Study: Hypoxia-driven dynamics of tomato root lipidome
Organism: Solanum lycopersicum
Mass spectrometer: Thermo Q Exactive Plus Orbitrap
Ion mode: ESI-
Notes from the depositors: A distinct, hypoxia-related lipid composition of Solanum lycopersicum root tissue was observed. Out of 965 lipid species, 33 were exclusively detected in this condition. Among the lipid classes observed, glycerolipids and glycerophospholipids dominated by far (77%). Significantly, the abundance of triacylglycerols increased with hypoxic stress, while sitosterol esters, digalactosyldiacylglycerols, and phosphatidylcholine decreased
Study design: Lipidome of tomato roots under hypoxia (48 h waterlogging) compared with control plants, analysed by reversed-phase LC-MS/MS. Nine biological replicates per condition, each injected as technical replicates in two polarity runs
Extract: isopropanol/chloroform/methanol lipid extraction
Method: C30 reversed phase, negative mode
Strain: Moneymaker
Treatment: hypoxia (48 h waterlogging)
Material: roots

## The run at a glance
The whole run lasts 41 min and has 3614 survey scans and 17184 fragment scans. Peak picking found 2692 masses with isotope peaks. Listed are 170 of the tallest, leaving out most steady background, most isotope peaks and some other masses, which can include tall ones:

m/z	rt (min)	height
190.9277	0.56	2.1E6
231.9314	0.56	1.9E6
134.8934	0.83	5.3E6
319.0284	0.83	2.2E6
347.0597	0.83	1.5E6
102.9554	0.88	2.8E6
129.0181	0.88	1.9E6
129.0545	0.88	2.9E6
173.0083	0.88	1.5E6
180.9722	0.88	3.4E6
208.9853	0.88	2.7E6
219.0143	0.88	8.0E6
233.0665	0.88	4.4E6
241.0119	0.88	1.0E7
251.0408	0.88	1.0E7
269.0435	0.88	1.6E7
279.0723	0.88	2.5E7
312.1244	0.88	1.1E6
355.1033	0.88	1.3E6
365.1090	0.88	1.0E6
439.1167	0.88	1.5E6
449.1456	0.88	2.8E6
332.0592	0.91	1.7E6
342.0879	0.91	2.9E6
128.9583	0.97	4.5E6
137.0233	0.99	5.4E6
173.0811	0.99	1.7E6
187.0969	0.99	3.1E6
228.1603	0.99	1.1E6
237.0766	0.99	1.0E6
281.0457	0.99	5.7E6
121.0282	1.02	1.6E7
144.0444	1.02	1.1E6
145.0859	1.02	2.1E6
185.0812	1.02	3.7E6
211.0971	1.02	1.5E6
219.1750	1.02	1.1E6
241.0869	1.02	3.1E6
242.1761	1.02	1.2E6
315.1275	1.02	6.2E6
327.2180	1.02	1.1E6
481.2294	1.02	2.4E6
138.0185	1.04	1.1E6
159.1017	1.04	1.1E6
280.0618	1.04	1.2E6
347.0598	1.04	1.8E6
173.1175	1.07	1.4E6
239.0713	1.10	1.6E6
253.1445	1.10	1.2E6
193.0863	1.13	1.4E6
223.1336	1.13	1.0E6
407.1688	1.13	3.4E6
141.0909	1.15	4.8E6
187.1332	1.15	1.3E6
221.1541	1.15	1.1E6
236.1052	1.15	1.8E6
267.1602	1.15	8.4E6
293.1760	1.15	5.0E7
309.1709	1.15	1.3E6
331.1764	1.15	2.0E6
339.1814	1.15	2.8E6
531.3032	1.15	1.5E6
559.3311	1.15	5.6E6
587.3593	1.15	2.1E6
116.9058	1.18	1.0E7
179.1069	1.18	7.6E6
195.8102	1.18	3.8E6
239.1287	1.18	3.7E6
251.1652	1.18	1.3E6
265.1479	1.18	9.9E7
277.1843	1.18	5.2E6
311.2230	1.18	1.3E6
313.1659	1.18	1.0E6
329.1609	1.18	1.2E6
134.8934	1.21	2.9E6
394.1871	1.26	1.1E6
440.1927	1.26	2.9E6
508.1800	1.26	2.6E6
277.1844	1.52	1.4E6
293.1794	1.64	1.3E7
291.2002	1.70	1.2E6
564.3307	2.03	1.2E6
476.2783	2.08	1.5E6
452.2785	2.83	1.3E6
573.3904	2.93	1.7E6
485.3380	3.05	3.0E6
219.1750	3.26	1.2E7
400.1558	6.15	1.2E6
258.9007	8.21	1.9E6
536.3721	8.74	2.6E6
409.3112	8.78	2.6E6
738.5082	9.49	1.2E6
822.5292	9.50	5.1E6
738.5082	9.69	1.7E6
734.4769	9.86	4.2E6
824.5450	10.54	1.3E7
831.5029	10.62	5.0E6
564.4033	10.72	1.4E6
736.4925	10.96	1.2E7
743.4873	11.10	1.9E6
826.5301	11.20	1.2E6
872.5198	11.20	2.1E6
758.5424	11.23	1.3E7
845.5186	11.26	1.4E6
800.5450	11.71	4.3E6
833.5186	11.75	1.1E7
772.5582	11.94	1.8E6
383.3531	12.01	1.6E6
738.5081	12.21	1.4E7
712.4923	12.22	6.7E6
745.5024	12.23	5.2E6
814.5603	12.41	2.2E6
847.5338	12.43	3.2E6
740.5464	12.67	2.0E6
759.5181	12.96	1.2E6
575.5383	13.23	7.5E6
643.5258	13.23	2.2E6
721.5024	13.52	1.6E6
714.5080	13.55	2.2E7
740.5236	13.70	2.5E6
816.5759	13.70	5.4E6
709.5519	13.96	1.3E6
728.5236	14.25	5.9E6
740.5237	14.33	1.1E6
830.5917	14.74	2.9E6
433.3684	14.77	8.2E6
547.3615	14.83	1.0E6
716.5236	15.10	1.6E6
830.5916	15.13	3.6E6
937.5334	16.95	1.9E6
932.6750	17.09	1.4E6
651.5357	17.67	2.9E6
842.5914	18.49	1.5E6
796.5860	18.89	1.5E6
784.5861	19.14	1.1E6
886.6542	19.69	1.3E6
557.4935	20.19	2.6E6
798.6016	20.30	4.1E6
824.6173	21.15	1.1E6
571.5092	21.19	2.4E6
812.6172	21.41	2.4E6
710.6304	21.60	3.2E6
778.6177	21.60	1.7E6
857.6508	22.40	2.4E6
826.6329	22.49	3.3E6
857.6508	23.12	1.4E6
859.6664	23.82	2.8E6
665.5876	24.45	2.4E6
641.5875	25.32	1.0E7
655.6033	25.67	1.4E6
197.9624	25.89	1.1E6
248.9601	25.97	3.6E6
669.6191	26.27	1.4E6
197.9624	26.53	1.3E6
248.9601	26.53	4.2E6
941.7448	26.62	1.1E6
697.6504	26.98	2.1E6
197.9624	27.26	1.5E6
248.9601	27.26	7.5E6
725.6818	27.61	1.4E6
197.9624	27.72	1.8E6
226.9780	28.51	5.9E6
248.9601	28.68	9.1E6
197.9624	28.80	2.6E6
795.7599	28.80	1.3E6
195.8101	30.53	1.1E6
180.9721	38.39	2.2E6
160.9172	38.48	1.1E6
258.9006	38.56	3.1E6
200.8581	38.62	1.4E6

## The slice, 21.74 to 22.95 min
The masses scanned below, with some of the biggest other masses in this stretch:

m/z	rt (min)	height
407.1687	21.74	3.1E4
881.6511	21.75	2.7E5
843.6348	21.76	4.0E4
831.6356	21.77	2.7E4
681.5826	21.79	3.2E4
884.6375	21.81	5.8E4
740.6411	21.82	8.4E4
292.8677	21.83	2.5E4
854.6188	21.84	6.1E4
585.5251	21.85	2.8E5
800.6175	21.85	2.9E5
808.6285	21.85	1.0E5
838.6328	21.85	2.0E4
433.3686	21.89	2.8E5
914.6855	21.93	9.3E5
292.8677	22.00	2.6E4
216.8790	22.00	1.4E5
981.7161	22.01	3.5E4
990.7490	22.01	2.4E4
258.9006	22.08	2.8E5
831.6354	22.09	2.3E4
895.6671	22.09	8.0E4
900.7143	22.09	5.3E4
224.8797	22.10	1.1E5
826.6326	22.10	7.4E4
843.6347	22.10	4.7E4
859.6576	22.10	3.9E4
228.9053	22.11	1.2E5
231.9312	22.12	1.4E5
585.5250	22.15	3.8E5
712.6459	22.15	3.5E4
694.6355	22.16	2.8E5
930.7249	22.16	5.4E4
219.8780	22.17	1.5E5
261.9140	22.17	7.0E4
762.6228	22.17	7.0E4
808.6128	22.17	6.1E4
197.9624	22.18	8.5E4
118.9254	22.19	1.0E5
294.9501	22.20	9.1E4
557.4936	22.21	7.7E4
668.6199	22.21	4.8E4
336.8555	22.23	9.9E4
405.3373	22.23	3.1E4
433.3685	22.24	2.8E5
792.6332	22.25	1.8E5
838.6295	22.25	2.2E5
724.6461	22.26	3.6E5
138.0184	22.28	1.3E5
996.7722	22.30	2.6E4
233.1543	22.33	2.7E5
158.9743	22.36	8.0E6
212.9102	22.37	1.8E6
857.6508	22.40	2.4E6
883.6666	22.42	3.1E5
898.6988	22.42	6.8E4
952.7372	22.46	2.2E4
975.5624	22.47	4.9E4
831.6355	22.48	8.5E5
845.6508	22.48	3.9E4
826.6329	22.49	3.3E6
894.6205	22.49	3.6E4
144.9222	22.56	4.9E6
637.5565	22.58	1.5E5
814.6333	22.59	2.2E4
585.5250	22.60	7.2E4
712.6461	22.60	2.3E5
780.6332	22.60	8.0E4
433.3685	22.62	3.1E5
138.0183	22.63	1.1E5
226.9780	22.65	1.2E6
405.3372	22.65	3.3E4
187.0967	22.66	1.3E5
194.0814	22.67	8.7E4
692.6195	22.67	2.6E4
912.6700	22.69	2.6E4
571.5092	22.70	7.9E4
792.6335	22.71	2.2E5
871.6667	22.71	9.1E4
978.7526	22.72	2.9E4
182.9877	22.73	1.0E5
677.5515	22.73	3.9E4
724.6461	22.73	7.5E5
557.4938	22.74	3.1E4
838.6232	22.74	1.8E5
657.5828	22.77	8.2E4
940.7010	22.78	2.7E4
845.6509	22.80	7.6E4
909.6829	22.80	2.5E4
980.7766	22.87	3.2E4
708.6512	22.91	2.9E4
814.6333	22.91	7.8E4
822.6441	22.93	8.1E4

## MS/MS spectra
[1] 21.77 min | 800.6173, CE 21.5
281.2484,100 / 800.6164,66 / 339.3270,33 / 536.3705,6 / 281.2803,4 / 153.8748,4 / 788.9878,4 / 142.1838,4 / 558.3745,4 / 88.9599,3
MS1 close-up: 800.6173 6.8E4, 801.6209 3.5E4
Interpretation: C45H87NO8P-; most likely C45H88NO8P as [M-H]-. No structure assigned.
Assigned peaks: m/z 800.6164 C45H87NO8P- (precursor); m/z 536.3705 C27H55NO7P-; m/z 339.3270 C22H43O2-; m/z 281.2484 C18H33O2-

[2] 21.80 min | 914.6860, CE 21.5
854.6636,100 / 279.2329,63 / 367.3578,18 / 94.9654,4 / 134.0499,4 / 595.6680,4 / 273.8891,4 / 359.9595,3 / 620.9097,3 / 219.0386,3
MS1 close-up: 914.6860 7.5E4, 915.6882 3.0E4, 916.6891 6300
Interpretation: [M+HCOO]- of PC 18:2_24:0, C50H96NO8P (rule-based lipid annotation).
Assigned peaks: m/z 854.6636 C49H93NO8P-; m/z 367.3578 C24H47O2-; m/z 279.2329 C18H31O2-

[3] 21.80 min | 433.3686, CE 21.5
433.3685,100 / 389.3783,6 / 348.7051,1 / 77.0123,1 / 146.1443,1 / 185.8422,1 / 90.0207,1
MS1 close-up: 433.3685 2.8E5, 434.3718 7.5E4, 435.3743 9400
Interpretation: Composition C28H49O3-; not identified further.
Assigned peaks: m/z 433.3685 C28H49O3- (precursor); m/z 389.3783 C27H49O-

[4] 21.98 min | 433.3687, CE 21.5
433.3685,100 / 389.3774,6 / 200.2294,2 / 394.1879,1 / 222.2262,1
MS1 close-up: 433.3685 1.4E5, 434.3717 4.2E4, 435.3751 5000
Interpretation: Composition C28H49O3-; not identified further.
Assigned peaks: m/z 433.3685 C28H49O3- (precursor); m/z 389.3774 C27H49O-

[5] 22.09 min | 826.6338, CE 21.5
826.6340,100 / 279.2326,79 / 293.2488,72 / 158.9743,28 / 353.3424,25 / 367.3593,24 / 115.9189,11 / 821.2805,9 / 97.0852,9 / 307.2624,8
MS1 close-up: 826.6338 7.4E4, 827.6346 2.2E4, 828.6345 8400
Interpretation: [M-H]- of PE 42:2, C47H90NO8P.
Assigned peaks: m/z 826.6340 C47H89NO8P- (precursor); m/z 353.3424 C23H45O2-; m/z 293.2488 C19H33O2-; m/z 279.2326 C18H31O2-

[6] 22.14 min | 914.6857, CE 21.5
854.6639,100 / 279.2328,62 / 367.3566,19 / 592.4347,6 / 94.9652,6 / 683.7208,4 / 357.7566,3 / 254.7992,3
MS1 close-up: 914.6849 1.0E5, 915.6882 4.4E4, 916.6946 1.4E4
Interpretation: The fragments point to phosphatidylcholine: PC 18:2_24:0, C50H96NO8P, [M+HCOO]-.
Assigned peaks: m/z 854.6639 C49H93NO8P-; m/z 592.4347 C31H63NO7P-; m/z 279.2328 C18H31O2-

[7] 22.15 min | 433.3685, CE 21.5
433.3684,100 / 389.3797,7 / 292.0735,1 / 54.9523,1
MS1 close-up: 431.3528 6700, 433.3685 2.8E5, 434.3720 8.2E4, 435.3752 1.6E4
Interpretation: Composition C28H49O3-; not identified further.
Assigned peaks: m/z 433.3684 C28H49O3- (precursor); m/z 389.3797 C27H49O-

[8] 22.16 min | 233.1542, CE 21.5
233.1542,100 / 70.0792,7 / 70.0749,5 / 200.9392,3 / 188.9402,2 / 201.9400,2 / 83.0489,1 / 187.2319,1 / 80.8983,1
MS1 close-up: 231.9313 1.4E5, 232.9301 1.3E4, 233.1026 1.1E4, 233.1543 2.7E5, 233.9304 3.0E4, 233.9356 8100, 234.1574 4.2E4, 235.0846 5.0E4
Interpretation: Likely inorganic or metal-containing ion. This scan alone may not settle the call.

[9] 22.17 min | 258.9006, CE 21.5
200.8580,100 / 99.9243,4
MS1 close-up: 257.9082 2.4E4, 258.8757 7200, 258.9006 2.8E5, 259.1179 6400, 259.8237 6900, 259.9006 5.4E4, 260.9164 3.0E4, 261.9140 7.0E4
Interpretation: Likely inorganic or metal-containing ion. This scan alone may not settle the call.

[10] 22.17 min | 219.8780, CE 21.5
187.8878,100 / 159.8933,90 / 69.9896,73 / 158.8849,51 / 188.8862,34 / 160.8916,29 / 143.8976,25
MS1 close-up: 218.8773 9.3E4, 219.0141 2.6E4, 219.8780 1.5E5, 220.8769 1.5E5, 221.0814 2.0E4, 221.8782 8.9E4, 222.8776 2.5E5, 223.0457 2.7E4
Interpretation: Likely inorganic or metal-containing ion.

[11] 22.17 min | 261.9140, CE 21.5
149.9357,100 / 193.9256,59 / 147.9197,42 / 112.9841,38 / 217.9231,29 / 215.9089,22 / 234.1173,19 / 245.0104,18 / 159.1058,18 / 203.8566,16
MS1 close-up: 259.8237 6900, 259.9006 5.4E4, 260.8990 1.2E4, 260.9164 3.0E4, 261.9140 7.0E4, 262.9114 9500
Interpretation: Likely inorganic or metal-containing ion.

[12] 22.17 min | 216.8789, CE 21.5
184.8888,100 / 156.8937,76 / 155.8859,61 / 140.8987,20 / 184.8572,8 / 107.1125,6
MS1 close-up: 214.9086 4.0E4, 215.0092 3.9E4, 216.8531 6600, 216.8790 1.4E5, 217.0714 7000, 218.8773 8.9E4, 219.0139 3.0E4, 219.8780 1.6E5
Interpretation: Likely inorganic or metal-containing ion.

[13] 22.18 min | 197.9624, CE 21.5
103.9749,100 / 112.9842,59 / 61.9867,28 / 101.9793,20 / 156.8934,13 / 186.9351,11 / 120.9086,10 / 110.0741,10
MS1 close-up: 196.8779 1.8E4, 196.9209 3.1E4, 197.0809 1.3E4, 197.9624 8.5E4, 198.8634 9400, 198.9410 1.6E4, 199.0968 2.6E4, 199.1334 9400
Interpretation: Likely inorganic or metal-containing ion.

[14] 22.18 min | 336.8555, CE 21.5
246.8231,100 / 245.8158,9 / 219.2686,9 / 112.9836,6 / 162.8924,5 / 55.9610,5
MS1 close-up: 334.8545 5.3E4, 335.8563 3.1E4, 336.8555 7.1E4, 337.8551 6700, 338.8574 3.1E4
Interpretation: Likely inorganic or metal-containing ion. This scan alone may not settle the call.

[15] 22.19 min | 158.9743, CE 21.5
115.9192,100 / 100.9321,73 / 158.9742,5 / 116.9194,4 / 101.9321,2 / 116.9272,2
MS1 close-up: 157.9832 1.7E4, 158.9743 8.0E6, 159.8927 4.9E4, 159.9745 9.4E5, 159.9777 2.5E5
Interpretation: Likely inorganic or metal-containing ion.

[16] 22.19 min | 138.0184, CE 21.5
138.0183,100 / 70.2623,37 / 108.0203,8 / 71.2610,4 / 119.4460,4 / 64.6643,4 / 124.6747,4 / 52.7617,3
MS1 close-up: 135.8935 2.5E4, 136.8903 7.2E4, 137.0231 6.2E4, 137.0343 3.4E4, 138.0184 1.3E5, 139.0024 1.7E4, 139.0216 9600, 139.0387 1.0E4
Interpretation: Likely inorganic or metal-containing ion. This scan alone may not settle the call.

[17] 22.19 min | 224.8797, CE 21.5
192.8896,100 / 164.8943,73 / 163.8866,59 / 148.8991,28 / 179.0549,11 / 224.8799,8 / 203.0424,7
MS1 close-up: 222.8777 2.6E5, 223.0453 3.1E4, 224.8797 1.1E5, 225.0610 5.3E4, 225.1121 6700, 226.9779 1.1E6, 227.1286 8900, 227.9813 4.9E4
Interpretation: Likely inorganic or metal-containing ion.

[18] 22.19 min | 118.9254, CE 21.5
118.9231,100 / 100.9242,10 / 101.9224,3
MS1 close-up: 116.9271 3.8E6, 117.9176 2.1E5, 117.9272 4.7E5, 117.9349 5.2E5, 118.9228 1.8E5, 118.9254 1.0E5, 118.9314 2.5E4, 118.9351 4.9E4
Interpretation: Likely inorganic or metal-containing ion. This scan alone may not settle the call. The spectrum may be mixed.

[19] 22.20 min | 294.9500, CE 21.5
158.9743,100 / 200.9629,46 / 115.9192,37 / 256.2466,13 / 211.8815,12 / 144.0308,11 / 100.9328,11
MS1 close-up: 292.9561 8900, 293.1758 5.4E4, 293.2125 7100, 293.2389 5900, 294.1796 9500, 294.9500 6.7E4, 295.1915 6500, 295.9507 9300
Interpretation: Likely inorganic or metal-containing ion.

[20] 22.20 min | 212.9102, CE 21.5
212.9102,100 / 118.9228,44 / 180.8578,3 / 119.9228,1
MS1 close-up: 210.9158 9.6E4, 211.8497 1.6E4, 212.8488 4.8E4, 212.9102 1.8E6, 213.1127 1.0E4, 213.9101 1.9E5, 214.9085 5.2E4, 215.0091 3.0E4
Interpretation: Likely inorganic or metal-containing ion.

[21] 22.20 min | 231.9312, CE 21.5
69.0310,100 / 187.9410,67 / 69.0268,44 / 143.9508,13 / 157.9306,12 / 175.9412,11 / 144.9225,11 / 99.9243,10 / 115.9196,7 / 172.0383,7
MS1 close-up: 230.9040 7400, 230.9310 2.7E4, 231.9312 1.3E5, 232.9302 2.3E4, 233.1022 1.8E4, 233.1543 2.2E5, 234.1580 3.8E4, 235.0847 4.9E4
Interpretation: Likely inorganic or metal-containing ion. This scan alone may not settle the call.

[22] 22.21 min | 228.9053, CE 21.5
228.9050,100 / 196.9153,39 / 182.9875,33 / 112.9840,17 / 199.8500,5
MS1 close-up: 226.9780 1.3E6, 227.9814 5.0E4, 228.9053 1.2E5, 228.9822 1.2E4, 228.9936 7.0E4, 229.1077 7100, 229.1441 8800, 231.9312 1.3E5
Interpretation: Likely inorganic or metal-containing ion.

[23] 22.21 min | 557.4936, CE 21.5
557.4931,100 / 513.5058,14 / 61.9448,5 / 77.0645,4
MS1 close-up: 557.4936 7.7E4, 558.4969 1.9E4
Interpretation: Ion formula probably C37H65O3-.

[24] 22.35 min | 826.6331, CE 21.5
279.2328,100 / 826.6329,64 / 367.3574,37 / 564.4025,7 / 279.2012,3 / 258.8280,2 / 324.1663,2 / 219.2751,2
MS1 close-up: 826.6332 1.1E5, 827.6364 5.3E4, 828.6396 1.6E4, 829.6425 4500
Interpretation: C47H89NO8P-; most likely C47H90NO8P as [M-H]-. No structure assigned. Class: Glycerophospholipids.
Assigned peaks: m/z 826.6329 C47H89NO8P- (precursor); m/z 564.4025 C29H59NO7P-; m/z 367.3574 C24H47O2-; m/z 279.2328 C18H31O2-

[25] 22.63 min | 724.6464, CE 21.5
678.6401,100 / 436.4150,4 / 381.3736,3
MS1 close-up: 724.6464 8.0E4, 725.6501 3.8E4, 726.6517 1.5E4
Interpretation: Composition C44H86NO6-; not identified further.
Assigned peaks: m/z 678.6401 C43H84NO4-; m/z 436.4150 C28H54NO2-

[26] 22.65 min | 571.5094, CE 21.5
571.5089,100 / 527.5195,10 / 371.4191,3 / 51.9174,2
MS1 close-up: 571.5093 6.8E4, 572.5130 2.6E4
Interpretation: Ion formula probably C38H67O3-.
Assigned peaks: m/z 571.5089 C38H67O3- (precursor); m/z 527.5195 C37H67O-

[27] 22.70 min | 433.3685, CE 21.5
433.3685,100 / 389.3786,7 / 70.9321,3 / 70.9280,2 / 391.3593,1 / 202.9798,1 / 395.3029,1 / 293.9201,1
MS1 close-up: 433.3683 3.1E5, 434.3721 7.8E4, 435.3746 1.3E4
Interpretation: C28H49O3-; most likely C28H50O3 as [M-H]-. No structure assigned.

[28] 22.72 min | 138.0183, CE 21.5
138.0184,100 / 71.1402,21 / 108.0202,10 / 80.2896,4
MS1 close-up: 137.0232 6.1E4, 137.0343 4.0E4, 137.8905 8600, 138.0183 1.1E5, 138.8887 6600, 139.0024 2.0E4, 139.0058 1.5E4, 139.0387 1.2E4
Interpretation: Likely inorganic or metal-containing ion. This scan alone may not settle the call.

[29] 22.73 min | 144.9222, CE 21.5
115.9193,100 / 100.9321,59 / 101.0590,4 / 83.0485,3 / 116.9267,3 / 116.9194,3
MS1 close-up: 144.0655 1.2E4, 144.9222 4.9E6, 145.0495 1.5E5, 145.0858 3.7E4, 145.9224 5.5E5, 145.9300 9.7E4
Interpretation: Likely inorganic or metal-containing ion.

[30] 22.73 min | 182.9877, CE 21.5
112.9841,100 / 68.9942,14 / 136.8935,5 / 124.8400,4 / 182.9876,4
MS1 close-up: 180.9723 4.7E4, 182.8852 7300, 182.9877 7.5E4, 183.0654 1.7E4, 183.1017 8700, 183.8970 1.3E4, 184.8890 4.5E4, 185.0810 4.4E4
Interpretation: Likely inorganic or metal-containing ion.

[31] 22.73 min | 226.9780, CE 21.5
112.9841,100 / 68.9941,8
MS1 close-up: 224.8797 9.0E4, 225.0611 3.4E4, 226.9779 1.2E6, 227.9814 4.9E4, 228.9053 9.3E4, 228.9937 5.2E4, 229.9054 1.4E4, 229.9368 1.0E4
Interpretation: Likely inorganic or metal-containing ion. This scan alone may not settle the call.

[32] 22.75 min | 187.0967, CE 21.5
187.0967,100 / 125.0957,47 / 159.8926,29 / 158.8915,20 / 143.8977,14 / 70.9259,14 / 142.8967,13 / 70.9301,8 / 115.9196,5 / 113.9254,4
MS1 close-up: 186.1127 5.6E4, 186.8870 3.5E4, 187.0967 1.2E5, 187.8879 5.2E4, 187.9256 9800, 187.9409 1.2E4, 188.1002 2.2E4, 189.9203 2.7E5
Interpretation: Likely inorganic or metal-containing ion. This scan alone may not settle the call.

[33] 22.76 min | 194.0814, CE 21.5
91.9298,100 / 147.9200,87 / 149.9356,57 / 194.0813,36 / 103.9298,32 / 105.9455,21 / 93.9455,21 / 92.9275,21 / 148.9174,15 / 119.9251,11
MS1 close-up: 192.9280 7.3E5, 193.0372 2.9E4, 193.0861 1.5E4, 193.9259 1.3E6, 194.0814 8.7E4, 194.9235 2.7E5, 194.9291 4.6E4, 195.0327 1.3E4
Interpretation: Likely inorganic or metal-containing ion. The spectrum may be mixed.

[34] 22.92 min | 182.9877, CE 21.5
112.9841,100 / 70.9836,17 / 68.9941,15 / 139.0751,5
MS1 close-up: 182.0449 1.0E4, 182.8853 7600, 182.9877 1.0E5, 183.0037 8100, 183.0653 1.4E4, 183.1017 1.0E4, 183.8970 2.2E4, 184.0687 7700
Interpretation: Likely inorganic or metal-containing ion. This scan alone may not settle the call.

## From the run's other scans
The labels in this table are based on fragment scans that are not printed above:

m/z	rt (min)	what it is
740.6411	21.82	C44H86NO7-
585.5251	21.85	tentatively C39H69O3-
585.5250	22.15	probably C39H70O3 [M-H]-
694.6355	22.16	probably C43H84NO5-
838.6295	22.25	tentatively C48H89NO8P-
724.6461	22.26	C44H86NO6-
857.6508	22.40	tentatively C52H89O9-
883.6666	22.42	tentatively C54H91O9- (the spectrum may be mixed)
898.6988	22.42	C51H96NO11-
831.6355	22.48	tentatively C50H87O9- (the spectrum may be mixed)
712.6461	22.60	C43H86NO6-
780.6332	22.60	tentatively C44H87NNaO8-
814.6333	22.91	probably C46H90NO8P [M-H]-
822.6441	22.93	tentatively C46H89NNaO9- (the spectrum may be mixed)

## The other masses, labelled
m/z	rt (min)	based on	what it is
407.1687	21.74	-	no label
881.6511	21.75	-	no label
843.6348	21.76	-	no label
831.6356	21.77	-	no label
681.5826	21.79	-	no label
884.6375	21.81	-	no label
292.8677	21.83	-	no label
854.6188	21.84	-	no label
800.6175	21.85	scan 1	probably C45H88NO8P [M-H]-
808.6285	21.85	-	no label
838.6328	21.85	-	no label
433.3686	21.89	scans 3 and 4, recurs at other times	C28H49O3- (perhaps background, or a peak's tail)
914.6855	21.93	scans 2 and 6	PC 18:2_24:0, C50H96NO8P [M+HCOO]-
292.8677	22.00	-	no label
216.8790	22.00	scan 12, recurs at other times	probably an inorganic or metal-containing ion (perhaps background, or a peak's tail)
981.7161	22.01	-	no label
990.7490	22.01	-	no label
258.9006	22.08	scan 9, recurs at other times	probably an inorganic or metal-containing ion (perhaps background, or a peak's tail)
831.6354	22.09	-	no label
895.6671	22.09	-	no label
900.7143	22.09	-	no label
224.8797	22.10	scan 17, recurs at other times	probably an inorganic or metal-containing ion (perhaps background, or a peak's tail)
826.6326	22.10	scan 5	PE 42:2, C47H90NO8P [M-H]-
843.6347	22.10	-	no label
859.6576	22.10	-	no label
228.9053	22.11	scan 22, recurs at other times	probably an inorganic or metal-containing ion (perhaps background, or a peak's tail)
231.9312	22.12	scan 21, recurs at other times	probably an inorganic or metal-containing ion (perhaps background, or a peak's tail)
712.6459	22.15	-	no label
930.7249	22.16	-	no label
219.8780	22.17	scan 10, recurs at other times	probably an inorganic or metal-containing ion (perhaps background, or a peak's tail)
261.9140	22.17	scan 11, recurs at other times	probably an inorganic or metal-containing ion (perhaps background, or a peak's tail)
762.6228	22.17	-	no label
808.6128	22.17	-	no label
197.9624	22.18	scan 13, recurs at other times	probably an inorganic or metal-containing ion (perhaps background, or a peak's tail)
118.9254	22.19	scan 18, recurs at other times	probably an inorganic or metal-containing ion (perhaps background, or a peak's tail)
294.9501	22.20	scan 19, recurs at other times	probably an inorganic or metal-containing ion (perhaps background, or a peak's tail)
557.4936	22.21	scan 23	tentatively C37H65O3-
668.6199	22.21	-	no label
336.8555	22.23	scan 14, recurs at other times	probably an inorganic or metal-containing ion (perhaps background, or a peak's tail)
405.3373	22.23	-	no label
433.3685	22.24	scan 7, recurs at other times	C28H49O3- (perhaps background, or a peak's tail)
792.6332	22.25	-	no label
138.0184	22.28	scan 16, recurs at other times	probably an inorganic or metal-containing ion (perhaps background, or a peak's tail)
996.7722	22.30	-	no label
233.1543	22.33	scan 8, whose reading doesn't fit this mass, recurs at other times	no label (perhaps background, or a peak's tail)
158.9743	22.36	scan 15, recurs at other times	probably an inorganic or metal-containing ion (perhaps background, or a peak's tail)
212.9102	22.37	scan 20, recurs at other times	probably an inorganic or metal-containing ion (perhaps background, or a peak's tail)
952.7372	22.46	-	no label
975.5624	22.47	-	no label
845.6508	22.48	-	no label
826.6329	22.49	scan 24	probably C47H90NO8P [M-H]-
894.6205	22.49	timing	probably [M-H+HCOONa]- of the molecule that gives 826.6329 (C47H90NO8P)
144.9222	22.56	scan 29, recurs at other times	probably an inorganic or metal-containing ion (perhaps background, or a peak's tail)
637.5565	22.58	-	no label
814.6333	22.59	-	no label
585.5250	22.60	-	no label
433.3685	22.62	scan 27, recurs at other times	probably C28H50O3 [M-H]- (perhaps background, or a peak's tail)
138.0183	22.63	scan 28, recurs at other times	probably an inorganic or metal-containing ion (perhaps background, or a peak's tail)
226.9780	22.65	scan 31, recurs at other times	probably an inorganic or metal-containing ion (perhaps background, or a peak's tail)
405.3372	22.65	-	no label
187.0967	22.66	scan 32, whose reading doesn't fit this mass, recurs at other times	no label (perhaps background, or a peak's tail)
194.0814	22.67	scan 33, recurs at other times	probably an inorganic or metal-containing ion (perhaps background, or a peak's tail)
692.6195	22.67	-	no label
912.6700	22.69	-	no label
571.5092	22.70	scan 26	tentatively C38H67O3-
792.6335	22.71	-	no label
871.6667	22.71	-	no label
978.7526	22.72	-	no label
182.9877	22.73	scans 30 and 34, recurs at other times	probably an inorganic or metal-containing ion (perhaps background, or a peak's tail)
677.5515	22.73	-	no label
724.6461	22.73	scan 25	C44H86NO6-
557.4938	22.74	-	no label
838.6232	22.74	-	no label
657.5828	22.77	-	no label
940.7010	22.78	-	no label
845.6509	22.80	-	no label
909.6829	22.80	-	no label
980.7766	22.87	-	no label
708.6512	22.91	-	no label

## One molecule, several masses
- At 22.49 min, 2 masses probably come from one molecule, C47H90NO8P: 826.6329 [M-H]- and 894.6205 [M-H+HCOONa]-.